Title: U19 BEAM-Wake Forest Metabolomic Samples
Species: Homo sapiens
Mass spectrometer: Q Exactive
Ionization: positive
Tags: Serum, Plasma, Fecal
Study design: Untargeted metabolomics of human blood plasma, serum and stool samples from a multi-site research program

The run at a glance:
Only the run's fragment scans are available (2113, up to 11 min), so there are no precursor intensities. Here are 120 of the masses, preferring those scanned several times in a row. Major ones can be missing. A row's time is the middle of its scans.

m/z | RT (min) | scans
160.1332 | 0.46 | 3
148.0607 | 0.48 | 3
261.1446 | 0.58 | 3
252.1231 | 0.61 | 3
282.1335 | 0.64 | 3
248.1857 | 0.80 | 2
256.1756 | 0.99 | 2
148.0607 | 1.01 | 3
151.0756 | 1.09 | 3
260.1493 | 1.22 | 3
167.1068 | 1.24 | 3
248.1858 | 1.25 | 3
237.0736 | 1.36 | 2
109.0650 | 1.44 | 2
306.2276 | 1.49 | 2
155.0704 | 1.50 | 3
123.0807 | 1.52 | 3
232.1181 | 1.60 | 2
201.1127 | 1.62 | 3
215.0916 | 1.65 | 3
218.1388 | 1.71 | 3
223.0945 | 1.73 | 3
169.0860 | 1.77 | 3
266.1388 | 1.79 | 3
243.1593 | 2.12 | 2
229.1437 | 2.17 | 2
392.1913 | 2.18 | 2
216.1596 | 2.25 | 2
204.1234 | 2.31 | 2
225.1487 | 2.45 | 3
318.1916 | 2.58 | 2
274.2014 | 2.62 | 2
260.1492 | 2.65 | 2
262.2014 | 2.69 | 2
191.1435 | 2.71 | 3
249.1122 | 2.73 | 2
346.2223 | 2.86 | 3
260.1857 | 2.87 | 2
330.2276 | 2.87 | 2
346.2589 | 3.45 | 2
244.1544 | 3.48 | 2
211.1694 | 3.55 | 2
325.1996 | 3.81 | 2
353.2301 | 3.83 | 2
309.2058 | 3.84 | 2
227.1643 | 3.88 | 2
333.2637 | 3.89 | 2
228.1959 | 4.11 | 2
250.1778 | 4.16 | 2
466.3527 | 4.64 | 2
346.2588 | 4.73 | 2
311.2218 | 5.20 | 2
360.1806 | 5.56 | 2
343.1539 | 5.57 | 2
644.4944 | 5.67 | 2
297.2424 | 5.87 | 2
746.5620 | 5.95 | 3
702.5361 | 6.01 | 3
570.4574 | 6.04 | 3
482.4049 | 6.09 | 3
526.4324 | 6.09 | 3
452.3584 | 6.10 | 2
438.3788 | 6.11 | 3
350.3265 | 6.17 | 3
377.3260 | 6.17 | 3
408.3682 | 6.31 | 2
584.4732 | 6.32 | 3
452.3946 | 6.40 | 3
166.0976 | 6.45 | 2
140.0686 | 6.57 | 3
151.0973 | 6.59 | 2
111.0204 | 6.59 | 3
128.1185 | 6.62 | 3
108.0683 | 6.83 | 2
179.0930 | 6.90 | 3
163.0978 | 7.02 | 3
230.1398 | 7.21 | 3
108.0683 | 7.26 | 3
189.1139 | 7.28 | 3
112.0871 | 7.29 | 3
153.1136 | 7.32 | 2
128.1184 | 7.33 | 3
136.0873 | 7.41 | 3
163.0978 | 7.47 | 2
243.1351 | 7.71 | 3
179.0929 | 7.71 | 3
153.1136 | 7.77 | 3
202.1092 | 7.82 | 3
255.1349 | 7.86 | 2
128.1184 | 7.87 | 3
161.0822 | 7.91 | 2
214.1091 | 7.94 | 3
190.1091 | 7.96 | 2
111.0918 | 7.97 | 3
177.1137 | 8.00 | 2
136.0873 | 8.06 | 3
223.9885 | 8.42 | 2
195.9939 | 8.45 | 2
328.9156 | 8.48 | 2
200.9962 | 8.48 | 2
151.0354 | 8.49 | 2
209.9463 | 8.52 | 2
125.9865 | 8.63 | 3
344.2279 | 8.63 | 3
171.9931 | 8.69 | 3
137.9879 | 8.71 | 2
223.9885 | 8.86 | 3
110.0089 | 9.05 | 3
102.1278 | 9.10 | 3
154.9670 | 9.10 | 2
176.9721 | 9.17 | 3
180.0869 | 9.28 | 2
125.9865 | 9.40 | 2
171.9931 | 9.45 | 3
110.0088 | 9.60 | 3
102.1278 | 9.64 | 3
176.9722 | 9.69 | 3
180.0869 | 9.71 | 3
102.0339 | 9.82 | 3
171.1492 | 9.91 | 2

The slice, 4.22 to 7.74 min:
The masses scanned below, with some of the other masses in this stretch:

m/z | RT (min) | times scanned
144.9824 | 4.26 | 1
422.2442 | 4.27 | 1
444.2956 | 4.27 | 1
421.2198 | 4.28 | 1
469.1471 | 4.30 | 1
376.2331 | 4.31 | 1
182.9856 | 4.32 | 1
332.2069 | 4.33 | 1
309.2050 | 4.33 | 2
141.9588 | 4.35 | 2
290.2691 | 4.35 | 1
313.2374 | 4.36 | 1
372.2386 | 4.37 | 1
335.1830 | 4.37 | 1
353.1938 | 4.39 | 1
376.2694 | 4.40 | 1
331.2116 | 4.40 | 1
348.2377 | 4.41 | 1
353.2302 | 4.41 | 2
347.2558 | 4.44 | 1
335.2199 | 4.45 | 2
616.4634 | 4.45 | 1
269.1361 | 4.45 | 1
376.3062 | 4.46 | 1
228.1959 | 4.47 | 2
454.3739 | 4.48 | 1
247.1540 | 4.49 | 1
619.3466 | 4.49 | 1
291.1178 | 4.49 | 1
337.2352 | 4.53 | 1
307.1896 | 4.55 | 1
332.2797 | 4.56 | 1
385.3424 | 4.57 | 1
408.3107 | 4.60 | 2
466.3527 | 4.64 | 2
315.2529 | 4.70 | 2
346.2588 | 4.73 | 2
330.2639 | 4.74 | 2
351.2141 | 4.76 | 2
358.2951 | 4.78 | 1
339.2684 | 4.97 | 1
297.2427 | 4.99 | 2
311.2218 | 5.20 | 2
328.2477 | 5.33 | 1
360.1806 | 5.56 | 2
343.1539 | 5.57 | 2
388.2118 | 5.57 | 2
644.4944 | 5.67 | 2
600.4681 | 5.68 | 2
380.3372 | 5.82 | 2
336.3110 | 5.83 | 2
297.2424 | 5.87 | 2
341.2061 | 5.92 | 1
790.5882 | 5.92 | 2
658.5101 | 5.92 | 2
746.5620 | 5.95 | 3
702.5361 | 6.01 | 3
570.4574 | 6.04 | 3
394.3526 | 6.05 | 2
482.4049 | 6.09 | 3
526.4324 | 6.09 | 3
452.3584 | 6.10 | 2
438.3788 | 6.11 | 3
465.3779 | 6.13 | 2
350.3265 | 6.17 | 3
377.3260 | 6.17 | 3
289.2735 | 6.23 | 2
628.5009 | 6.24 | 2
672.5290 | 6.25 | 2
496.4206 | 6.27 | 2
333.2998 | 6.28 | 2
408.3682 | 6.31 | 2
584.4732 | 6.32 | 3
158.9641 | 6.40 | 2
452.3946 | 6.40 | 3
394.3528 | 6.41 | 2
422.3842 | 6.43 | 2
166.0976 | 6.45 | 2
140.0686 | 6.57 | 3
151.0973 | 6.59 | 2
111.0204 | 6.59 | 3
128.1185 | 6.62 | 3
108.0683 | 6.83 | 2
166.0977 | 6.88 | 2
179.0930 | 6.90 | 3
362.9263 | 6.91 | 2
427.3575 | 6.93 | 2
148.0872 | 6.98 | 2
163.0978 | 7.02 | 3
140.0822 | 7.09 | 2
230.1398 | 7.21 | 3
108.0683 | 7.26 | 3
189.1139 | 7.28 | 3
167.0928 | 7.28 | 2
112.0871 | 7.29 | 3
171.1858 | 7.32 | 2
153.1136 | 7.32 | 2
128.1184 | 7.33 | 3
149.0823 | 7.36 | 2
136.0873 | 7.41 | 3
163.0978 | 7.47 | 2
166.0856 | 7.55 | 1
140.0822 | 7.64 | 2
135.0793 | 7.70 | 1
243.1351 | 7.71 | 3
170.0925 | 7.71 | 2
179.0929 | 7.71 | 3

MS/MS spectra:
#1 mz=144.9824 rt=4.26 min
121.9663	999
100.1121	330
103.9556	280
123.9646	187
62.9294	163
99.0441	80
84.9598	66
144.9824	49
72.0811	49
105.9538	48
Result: Reads as inorganic or metal-containing ion. This scan alone may not settle the call. Estimated probability 0.78.

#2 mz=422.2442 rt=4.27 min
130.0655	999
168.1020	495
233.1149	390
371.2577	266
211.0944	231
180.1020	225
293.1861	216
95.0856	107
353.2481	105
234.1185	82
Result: Best ion formula, uncertain: C25H32N3O3+. Estimated probability 0.56.
Peaks: 95.0856 C7H11+; 130.0655 C9H8N+; 168.1020 C9H14NO2+; 180.1020 C10H14NO2+; 211.0944 C9H13N3O3+•; 293.1861 C16H25N2O3+

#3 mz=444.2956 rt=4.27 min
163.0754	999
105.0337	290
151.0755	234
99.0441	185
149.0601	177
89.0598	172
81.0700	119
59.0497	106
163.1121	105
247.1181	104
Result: C23H42NO7+; most likely C23H38O7 as [M+NH4]+. No structure assigned. Estimated probability 0.80.
Peaks: 59.0497 C3H7O+; 81.0700 C6H9+; 89.0598 C4H9O2+; 99.0441 C5H7O2+; 105.0337 C7H5O+; 149.0601 C9H9O2+; 151.0755 C9H11O2+; 163.0754 C10H11O2+; 163.1121 C11H15O+; 247.1181 C11H19O6+

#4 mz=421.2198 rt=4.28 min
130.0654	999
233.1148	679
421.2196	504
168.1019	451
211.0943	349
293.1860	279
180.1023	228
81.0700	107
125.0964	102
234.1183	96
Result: C21H34NaO7+; most likely C21H34O7 as [M+Na]+. No structure assigned.

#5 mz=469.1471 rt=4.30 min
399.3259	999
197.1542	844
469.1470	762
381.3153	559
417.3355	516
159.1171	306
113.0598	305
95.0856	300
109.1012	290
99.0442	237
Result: C23H26NaO9+; most likely C23H26O9 as [M+Na]+. No structure assigned. Estimated probability 0.93. Class: Benzene and substituted derivatives. This ion alone may not settle the call.
Peaks: 95.0856 C7H11+; 99.0442 C5H7O2+; 109.1012 C8H13+; 113.0598 C6H9O2+; 159.1171 C12H15+; 197.1542 C12H21O2+; 469.1470 precursor

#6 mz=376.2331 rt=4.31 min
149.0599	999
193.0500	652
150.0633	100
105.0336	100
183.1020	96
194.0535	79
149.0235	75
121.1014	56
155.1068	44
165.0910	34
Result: Best ion formula, uncertain: C18H34NO7+. This scan alone may not settle the call. Estimated probability 0.79.
Peaks: 105.0336 C7H5O+; 121.1014 C9H13+; 149.0235 C8H5O3+; 149.0599 C9H9O2+; 155.1068 C9H15O2+; 183.1020 C10H15O3+; 193.0500 C10H9O4+

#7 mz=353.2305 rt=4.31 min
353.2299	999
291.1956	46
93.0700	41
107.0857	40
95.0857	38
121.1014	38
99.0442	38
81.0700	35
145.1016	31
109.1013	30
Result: Best ion formula, uncertain: C18H34NaO5+. This scan alone may not settle the call. Estimated probability 0.88.
Peaks: 81.0700 C6H9+; 93.0700 C7H9+; 95.0857 C7H11+; 99.0442 C5H7O2+; 107.0857 C8H11+; 109.1013 C8H13+; 121.1014 C9H13+; 145.1016 C11H13+; 353.2299 precursor

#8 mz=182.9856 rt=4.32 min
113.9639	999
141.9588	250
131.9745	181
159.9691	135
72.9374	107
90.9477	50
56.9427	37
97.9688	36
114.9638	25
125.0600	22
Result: Reads as inorganic or metal-containing ion. Estimated probability 0.80.

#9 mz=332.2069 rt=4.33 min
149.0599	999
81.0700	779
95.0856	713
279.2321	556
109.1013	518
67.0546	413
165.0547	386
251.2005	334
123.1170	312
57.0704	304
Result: Best ion formula, uncertain: C16H30NO6+. This scan alone may not settle the call. Estimated probability 0.78.
Peaks: 57.0704 C4H9+; 67.0546 C5H7+; 81.0700 C6H9+; 95.0856 C7H11+; 109.1013 C8H13+; 123.1170 C9H15+; 149.0599 C9H9O2+; 165.0547 C9H9O3+

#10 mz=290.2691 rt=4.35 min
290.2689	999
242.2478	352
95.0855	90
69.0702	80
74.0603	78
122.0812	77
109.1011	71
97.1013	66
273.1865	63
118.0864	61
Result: Best ion formula, uncertain: C16H36NO3+. Estimated probability 0.58.
Peaks: 69.0702 C5H9+; 74.0603 C3H8NO+; 95.0855 C7H11+; 97.1013 C7H13+; 109.1011 C8H13+; 118.0864 C5H12NO2+; 122.0812 C4H12NO3+; 242.2478 C15H32NO+ loss of CH4O2; 290.2689 precursor

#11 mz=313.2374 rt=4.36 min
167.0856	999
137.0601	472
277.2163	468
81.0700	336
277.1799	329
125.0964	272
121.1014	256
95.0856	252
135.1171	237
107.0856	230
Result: The ion is C18H33O4+. Estimated probability 1.00.
Peaks: 81.0700 C6H9+; 95.0856 C7H11+; 107.0856 C8H11+; 121.1014 C9H13+; 125.0964 C8H13O+; 135.1171 C10H15+; 137.0601 C8H9O2+; 277.2163 C18H29O2+ loss of 2 H2O

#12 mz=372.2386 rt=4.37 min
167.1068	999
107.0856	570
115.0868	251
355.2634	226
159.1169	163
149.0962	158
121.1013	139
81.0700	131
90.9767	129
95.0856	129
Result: C19H34NO6+; most likely C19H30O6 as [M+NH4]+. No structure assigned. Estimated probability 0.88.
Peaks: 81.0700 C6H9+; 95.0856 C7H11+; 107.0856 C8H11+; 121.1013 C9H13+; 149.0962 C10H13O+; 159.1169 C12H15+; 167.1068 C10H15O2+

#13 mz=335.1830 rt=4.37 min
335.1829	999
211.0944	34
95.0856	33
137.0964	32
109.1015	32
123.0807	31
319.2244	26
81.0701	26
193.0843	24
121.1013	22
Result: Best ion formula, uncertain: C17H28NaO5+. Estimated probability 0.61.
Peaks: 81.0701 C6H9+; 95.0856 C7H11+; 109.1015 C8H13+; 121.1013 C9H13+; 123.0807 C8H11O+; 137.0964 C9H13O+; 193.0843 C9H14NaO3+; 211.0944 C9H16NaO4+; 335.1829 precursor

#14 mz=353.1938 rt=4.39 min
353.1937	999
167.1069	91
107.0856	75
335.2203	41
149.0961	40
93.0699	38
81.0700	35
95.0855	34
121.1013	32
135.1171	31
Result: Best ion formula, uncertain: C17H30NaO6+. This ion alone may not settle the call. Estimated probability 0.71.
Peaks: 81.0700 C6H9+; 93.0699 C7H9+; 95.0855 C7H11+; 107.0856 C8H11+; 121.1013 C9H13+; 135.1171 C10H15+; 149.0961 C10H13O+; 167.1069 C10H15O2+; 353.1937 precursor

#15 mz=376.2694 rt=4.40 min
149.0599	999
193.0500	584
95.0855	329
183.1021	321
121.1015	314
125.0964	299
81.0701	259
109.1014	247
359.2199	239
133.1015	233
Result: C19H38NO6+; most likely C19H34O6 as [M+NH4]+. No structure assigned. Estimated probability 0.89.
Peaks: 81.0701 C6H9+; 95.0855 C7H11+; 109.1014 C8H13+; 121.1015 C9H13+; 125.0964 C8H13O+; 133.1015 C10H13+; 149.0599 C9H9O2+; 183.1021 C10H15O3+

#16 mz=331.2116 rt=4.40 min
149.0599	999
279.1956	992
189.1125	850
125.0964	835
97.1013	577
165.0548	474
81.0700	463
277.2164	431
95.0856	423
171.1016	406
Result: C17H31O6+; most likely C17H30O6 as [M+H]+. No structure assigned. Estimated probability 0.72.
Peaks: 81.0700 C6H9+; 95.0856 C7H11+; 97.1013 C7H13+; 125.0964 C8H13O+; 149.0599 C9H9O2+; 165.0548 C9H9O3+; 171.1016 C9H15O3+; 189.1125 C9H17O4+

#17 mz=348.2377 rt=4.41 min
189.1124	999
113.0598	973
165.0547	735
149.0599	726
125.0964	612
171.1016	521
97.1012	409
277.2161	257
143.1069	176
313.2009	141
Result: Comes out with scan 16, and together they fit one molecule, C17H30O6, as [M+H]+ there and [M+NH4]+ here. The ion is then C17H34NO6+.
Peaks: 97.1012 C7H13+; 113.0598 C6H9O2+; 125.0964 C8H13O+; 143.1069 C8H15O2+; 149.0599 C9H9O2+; 165.0547 C9H9O3+; 171.1016 C9H15O3+; 189.1124 C9H17O4+; 313.2009 C17H29O5+ loss of H2O + NH3

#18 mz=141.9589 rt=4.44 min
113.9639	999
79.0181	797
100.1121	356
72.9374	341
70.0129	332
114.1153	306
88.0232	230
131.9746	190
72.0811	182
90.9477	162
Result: Probably not a sample metabolite as such: iron adduct ion, FeC3H4NO2+. Estimated probability 0.97.

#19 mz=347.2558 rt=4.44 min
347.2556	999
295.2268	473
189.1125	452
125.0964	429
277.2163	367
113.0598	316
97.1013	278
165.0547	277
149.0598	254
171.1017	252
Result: Fragments with one fitting formula: 171.1017 C9H15O3+, 125.0964 C8H13O+, 113.0598 C6H9O2+, 97.1013 C7H13+. Formula: undetermined. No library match.

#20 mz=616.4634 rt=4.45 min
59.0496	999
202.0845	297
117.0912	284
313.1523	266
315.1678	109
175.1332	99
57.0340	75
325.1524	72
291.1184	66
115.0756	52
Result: [M+NH4]+ of C30H62O11; best candidate, uncertain: PPG (10), CC(O)COC(C)COC(C)COC(C)COC(C)COC(C)COC(C)COC(C)COC(C)COC(C)CO. Estimated probability 0.63.
Peaks: 57.0340 C3H5O+; 59.0496 C3H7O+; 115.0756 C6H11O2+; 117.0912 C6H13O2+; 175.1332 C9H19O3+; 315.1678 C15H25NO6+•
Candidates for C30H62O11 [M+NH4]+, with the chance of each: 63% PPG (10), CC(O)COC(C)COC(C)COC(C)COC(C)COC(C)COC(C)COC(C)COC(C)COC(C)CO; 9% CC(O)COC(C)COC(C)COC(C)COC(C)COCC(C)OCC(C)OCC(C)OCC(C)OCC(C)O; 28% not listed

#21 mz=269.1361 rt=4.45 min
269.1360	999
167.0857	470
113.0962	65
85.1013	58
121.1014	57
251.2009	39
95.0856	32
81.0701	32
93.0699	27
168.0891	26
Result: Best ion formula, uncertain: C12H22NaO5+.

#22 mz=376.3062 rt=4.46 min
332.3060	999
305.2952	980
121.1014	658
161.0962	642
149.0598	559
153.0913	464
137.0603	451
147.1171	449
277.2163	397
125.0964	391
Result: Best ion formula, uncertain: C20H42NO5+. Estimated probability 0.63.
Peaks: 121.1014 C9H13+; 125.0964 C8H13O+; 137.0603 C8H9O2+; 147.1171 C11H15+; 149.0598 C9H9O2+; 153.0913 C9H13O2+; 161.0962 C11H13O+; 277.2163 C18H29O2+

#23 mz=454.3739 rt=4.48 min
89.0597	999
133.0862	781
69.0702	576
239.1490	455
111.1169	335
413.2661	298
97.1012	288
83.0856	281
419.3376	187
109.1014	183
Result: C23H52NO7+; most likely C23H48O7 as [M+NH4]+. No structure assigned. Estimated probability 0.81.
Peaks: 69.0702 C5H9+; 83.0856 C6H11+; 89.0597 C4H9O2+; 97.1012 C7H13+; 109.1014 C8H13+; 111.1169 C8H15+; 133.0862 C6H13O3+; 239.1490 C10H23O6+; 419.3376 C23H47O6+ loss of H2O + NH3

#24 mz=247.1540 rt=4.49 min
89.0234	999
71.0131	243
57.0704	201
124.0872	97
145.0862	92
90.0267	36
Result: [M+H]+ of C12H22O5; best candidate, uncertain: dibutyl (s)-malate, CCCCOC(=O)CC(O)C(=O)OCCCC. Estimated probability 0.67.
Peaks: 57.0704 C4H9+; 71.0131 C3H3O2+; 89.0234 C3H5O3+; 145.0862 C7H13O3+
Candidates for C12H22O5 [M+H]+, with the chance of each: 67% dibutyl (s)-malate, CCCCOC(=O)CC(O)C(=O)OCCCC; 33% not listed

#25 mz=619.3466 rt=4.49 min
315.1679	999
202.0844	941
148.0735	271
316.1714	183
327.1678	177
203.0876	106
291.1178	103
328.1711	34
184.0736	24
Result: Likely Stercobilinogen, CCC1C(=O)NC(Cc2[nH]c(Cc3[nH]c(CC4NC(=O)C(C)C4CC)c(C)c3CCC(=O)O)c(CCC(=O)O)c2C)C1C (C33H48N4O6, [M+Na]+). Estimated probability 0.77.
Peaks: 148.0735 C7H11NNaO+; 202.0844 C10H13NNaO2+; 291.1178 C23H15+; 315.1679 C16H24N2NaO3+
Candidates for C33H48N4O6 [M+Na]+, with the chance of each: 77% Stercobilinogen, CCC1C(=O)NC(Cc2[nH]c(Cc3[nH]c(CC4NC(=O)C(C)C4CC)c(C)c3CCC(=O)O)c(CCC(=O)O)c2C)C1C; 23% not listed

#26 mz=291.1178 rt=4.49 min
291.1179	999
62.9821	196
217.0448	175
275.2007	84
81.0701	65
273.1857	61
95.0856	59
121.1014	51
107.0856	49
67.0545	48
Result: Elutes with scan 24, and together they fit one molecule, C12H22O5, as [M+H]+ there and [M+2Na-H]+ here. Without that clue: Fragments with one fitting formula: 121.1014 C9H13+, 107.0856 C8H11+, 95.0856 C7H11+, 81.0701 C6H9+, 67.0545 C5H7+. Formula: undetermined. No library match.

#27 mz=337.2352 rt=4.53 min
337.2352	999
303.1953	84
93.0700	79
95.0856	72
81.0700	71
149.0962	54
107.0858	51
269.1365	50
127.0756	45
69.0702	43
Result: Best ion formula, uncertain: C18H34NaO4+. This ion alone may not settle the call. Estimated probability 0.60.
Peaks: 69.0702 C5H9+; 81.0700 C6H9+; 93.0700 C7H9+; 95.0856 C7H11+; 107.0858 C8H11+; 127.0756 C7H11O2+; 149.0962 C10H13O+; 337.2352 precursor

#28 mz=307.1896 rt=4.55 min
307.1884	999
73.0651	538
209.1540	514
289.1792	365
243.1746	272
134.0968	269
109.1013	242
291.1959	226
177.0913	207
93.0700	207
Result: Precursor loses H2O to 289.1792, CH2O2 + H2O to 243.1746. Fragments with one fitting formula: 134.0968 C9H12N+, 109.1013 C8H13+, 93.0700 C7H9+, 73.0651 C4H9O+. Formula: undetermined. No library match.

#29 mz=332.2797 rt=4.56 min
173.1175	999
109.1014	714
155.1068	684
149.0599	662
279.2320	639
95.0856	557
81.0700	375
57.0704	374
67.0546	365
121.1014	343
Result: Tentatively the lipid FA 18:1;O2 (C18H34O4, [M+NH4]+). Estimated probability 0.51.
Peaks: 57.0704 C4H9+; 67.0546 C5H7+; 81.0700 C6H9+; 95.0856 C7H11+; 109.1014 C8H13+; 121.1014 C9H13+; 155.1068 C9H15O2+; 173.1175 C9H17O3+; 279.2320 C18H31O2+ loss of 2 H2O + NH3

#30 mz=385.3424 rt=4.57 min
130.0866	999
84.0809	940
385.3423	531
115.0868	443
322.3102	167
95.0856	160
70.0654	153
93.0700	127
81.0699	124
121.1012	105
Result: Tentatively Ornithine-C17:0, CCCCCCCCCCCCCCCCC(=O)NC(CCCN)C(=O)O or a related isomer (C22H44N2O3, [M+H]+). Estimated probability 0.52.
Peaks: 70.0654 C4H8N+; 81.0699 C6H9+; 84.0809 C5H10N+; 93.0700 C7H9+; 95.0856 C7H11+; 115.0868 C5H11N2O+; 121.1012 C9H13+; 130.0866 C6H12NO2+; 322.3102 C21H40NO+ loss of CH5NO2; 385.3423 precursor

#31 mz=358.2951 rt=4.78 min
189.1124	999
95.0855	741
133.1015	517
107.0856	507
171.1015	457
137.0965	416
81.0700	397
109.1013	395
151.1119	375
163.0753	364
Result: Best ion formula, uncertain: C20H40NO4+. Estimated probability 0.81.
Peaks: 81.0700 C6H9+; 95.0855 C7H11+; 107.0856 C8H11+; 109.1013 C8H13+; 133.1015 C10H13+; 137.0965 C9H13O+; 151.1119 C10H15O+; 163.0753 C10H11O2+; 171.1015 C9H15O3+; 189.1124 C9H17O4+

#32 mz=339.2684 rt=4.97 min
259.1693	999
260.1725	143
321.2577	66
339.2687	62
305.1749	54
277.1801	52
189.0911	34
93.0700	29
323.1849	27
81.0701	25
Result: Best ion formula, uncertain: C24H35O+. This scan alone may not settle the call. Some main peaks are unassigned, so the spectrum may be mixed.

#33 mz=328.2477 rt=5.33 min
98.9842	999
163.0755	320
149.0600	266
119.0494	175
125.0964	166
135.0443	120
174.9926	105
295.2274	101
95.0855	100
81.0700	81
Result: C18H34NO4+; most likely C18H30O4 as [M+NH4]+. No structure assigned.

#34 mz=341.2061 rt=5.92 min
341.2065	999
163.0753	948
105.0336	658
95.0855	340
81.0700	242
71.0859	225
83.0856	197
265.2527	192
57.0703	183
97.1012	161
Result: Fragments with one fitting formula: 97.1012 C7H13+, 95.0855 C7H11+, 83.0856 C6H11+, 81.0700 C6H9+, 71.0859 C5H11+, 57.0703 C4H9+. Ranked ion formulas (unconfirmed): C17H29N2O5+ 0.12. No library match.

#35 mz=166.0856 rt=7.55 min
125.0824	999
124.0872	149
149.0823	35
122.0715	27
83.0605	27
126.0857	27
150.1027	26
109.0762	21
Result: Best ion formula, uncertain: C9H12NO2+. May be an in-source fragment.

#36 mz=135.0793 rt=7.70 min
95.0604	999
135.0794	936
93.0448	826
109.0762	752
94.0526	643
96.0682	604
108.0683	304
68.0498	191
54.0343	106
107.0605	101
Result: Precursor loses HCN to 108.0683. Fragments with one fitting formula: 107.0605 C6H7N2+, 95.0604 C5H7N2+, 93.0448 C5H5N2+, 68.0498 C4H6N+. Formula: undetermined. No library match.

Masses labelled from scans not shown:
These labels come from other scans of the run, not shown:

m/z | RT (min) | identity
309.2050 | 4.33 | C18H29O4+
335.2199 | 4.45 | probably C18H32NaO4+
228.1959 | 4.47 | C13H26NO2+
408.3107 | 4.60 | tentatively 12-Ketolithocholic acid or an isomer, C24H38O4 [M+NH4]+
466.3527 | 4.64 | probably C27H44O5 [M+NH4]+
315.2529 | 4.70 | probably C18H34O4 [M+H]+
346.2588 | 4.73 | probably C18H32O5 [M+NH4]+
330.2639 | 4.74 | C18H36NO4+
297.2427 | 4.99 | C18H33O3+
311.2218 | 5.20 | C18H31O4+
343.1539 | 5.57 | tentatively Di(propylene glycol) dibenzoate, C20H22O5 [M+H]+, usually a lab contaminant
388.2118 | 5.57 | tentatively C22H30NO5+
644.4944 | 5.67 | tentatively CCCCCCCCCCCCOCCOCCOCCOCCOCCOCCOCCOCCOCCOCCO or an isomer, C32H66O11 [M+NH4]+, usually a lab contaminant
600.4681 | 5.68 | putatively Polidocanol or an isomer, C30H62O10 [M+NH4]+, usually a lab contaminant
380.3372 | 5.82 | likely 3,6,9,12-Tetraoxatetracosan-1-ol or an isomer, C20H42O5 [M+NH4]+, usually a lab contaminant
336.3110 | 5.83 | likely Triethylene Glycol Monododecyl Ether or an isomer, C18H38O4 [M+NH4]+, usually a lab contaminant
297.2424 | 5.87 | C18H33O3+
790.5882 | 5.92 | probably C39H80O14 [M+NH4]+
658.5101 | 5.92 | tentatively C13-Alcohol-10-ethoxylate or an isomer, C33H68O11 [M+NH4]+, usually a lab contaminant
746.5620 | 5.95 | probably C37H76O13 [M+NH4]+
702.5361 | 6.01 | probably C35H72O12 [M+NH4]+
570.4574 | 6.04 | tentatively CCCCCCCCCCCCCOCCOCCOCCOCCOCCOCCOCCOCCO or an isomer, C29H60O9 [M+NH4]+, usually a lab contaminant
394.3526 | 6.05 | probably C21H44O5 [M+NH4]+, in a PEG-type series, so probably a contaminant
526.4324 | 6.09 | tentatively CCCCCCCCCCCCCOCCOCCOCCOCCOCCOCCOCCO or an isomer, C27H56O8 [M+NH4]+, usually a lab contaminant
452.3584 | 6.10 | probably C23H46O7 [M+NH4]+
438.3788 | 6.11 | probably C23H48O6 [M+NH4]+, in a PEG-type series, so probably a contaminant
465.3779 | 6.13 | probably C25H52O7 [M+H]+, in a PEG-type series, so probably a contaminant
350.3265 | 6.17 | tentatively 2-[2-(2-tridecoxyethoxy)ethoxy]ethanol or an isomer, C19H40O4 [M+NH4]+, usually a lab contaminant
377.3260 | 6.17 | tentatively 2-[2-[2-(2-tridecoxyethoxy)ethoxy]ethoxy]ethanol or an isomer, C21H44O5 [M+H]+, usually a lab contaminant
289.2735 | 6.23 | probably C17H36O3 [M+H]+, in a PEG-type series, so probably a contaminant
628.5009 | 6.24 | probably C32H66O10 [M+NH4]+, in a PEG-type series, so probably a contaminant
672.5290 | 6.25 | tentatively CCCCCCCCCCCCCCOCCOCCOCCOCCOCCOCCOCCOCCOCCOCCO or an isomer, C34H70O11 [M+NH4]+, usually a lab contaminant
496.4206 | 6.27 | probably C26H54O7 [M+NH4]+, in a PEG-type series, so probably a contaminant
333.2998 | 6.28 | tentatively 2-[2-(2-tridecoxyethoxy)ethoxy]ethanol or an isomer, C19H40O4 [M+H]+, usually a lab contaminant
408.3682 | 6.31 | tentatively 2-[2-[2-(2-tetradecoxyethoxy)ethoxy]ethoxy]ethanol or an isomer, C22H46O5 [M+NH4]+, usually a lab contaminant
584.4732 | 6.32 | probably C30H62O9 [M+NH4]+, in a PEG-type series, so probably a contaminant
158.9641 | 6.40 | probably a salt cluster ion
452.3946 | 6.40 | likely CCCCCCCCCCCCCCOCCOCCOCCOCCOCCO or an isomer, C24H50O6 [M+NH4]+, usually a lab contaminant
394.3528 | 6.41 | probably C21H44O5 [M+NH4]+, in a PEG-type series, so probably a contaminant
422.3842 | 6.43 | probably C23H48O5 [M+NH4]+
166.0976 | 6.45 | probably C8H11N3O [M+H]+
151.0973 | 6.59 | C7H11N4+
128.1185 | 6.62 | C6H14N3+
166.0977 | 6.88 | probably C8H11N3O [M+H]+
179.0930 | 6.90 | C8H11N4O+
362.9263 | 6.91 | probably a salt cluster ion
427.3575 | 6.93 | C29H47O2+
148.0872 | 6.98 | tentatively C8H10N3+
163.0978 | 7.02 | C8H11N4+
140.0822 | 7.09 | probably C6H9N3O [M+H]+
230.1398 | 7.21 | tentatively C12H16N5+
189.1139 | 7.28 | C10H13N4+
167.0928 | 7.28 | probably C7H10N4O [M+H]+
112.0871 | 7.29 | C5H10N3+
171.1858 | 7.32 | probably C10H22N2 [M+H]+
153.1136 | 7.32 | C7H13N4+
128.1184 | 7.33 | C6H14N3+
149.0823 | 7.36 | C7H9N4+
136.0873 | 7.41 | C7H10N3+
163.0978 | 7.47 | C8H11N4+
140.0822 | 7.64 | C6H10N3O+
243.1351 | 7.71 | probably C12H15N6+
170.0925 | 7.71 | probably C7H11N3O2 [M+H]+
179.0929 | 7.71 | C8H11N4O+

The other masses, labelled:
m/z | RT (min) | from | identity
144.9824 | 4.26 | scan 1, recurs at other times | probably an inorganic or metal-containing ion (perhaps background, or a peak's tail)
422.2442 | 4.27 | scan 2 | tentatively C25H32N3O3+
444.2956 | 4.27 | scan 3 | probably C23H38O7 [M+NH4]+
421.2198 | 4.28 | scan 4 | probably C21H34O7 [M+Na]+
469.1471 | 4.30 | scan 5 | probably C23H26O9 [M+Na]+
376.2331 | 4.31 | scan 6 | tentatively C18H34NO7+
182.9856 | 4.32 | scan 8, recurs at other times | probably an inorganic or metal-containing ion (perhaps background, or a peak's tail)
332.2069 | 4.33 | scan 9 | tentatively C16H30NO6+
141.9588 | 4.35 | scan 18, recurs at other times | probably an iron adduct ion (perhaps background, or a peak's tail)
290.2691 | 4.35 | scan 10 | tentatively C16H36NO3+
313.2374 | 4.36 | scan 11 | C18H33O4+
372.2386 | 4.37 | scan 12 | probably C19H30O6 [M+NH4]+
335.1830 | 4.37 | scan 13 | tentatively C17H28NaO5+
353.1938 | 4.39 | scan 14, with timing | probably [M+Na]+ of the molecule that gives 331.2116 (C17H30O6)
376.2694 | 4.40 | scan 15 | probably C19H34O6 [M+NH4]+
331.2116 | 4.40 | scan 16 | probably C17H30O6 [M+H]+
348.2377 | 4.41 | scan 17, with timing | probably [M+NH4]+ of the molecule that gives 331.2116 (C17H30O6)
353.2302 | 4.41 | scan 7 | tentatively C18H34NaO5+
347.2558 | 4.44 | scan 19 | unknown
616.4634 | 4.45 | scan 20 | tentatively PPG (10), C30H62O11 [M+NH4]+, usually a lab contaminant
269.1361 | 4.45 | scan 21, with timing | probably [M+Na]+ of the molecule that gives 247.1540 (tentatively dibutyl (s)-malate), usually a lab contaminant
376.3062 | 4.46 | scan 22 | tentatively C20H42NO5+
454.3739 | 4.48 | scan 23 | probably C23H48O7 [M+NH4]+
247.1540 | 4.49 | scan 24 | tentatively dibutyl (s)-malate, C12H22O5 [M+H]+, usually a lab contaminant
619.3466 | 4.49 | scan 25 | likely Stercobilinogen, C33H48N4O6 [M+Na]+
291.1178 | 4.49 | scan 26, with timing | probably [M+2Na-H]+ of the molecule that gives 247.1540 (tentatively dibutyl (s)-malate), usually a lab contaminant
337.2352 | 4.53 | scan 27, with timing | probably [M+Na]+ of the molecule that gives 332.2797 (tentatively FA 18:1;O2)
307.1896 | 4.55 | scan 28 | unknown
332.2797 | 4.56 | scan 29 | tentatively FA 18:1;O2, C18H34O4 [M+NH4]+
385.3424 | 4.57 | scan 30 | tentatively Ornithine-C17:0 or an isomer, C22H44N2O3 [M+H]+
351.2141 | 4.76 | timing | probably [M+Na]+ of the molecule that gives 346.2588 (C18H32O5)
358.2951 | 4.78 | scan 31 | tentatively C20H40NO4+
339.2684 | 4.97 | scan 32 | tentatively C24H35O+ (the spectrum may be mixed)
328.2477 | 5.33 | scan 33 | probably C18H30O4 [M+NH4]+
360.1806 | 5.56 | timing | probably [M+NH4]+ of the molecule that gives 343.1539 (tentatively Di(propylene glycol) dibenzoate), usually a lab contaminant
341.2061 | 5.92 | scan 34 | unknown
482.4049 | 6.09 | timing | probably [M+NH4]+ of the molecule that gives 465.3779 (C25H52O7), in a PEG-type series, so probably a contaminant
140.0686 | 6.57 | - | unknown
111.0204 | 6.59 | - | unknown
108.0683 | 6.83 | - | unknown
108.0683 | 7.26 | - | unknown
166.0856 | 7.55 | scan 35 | tentatively C9H12NO2+
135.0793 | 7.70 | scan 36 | unknown

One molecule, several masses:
- At 4.40 min, 3 masses probably come from one molecule, C17H30O6: 331.2116 [M+H]+, 353.1938 [M+Na]+ and 348.2377 [M+NH4]+.
- At 4.49 min, 3 masses probably come from one molecule, tentatively dibutyl (s)-malate (C12H22O5), usually a lab contaminant: 247.1540 [M+H]+, 269.1361 [M+Na]+ and 291.1178 [M+2Na-H]+.
- At 4.56 min, 2 masses probably come from one molecule, tentatively FA 18:1;O2 (C18H34O4): 332.2797 [M+NH4]+ and 337.2352 [M+Na]+.
- At 4.73 min, 2 masses probably come from one molecule, C18H32O5: 346.2588 [M+NH4]+ and 351.2141 [M+Na]+.
- At 5.57 min, 2 masses probably come from one molecule, tentatively Di(propylene glycol) dibenzoate (C20H22O5), usually a lab contaminant: 343.1539 [M+H]+ and 360.1806 [M+NH4]+.
- At 6.13 min, 2 masses probably come from one molecule, C25H52O7, in a PEG-type series, so probably a contaminant: 465.3779 [M+H]+ and 482.4049 [M+NH4]+.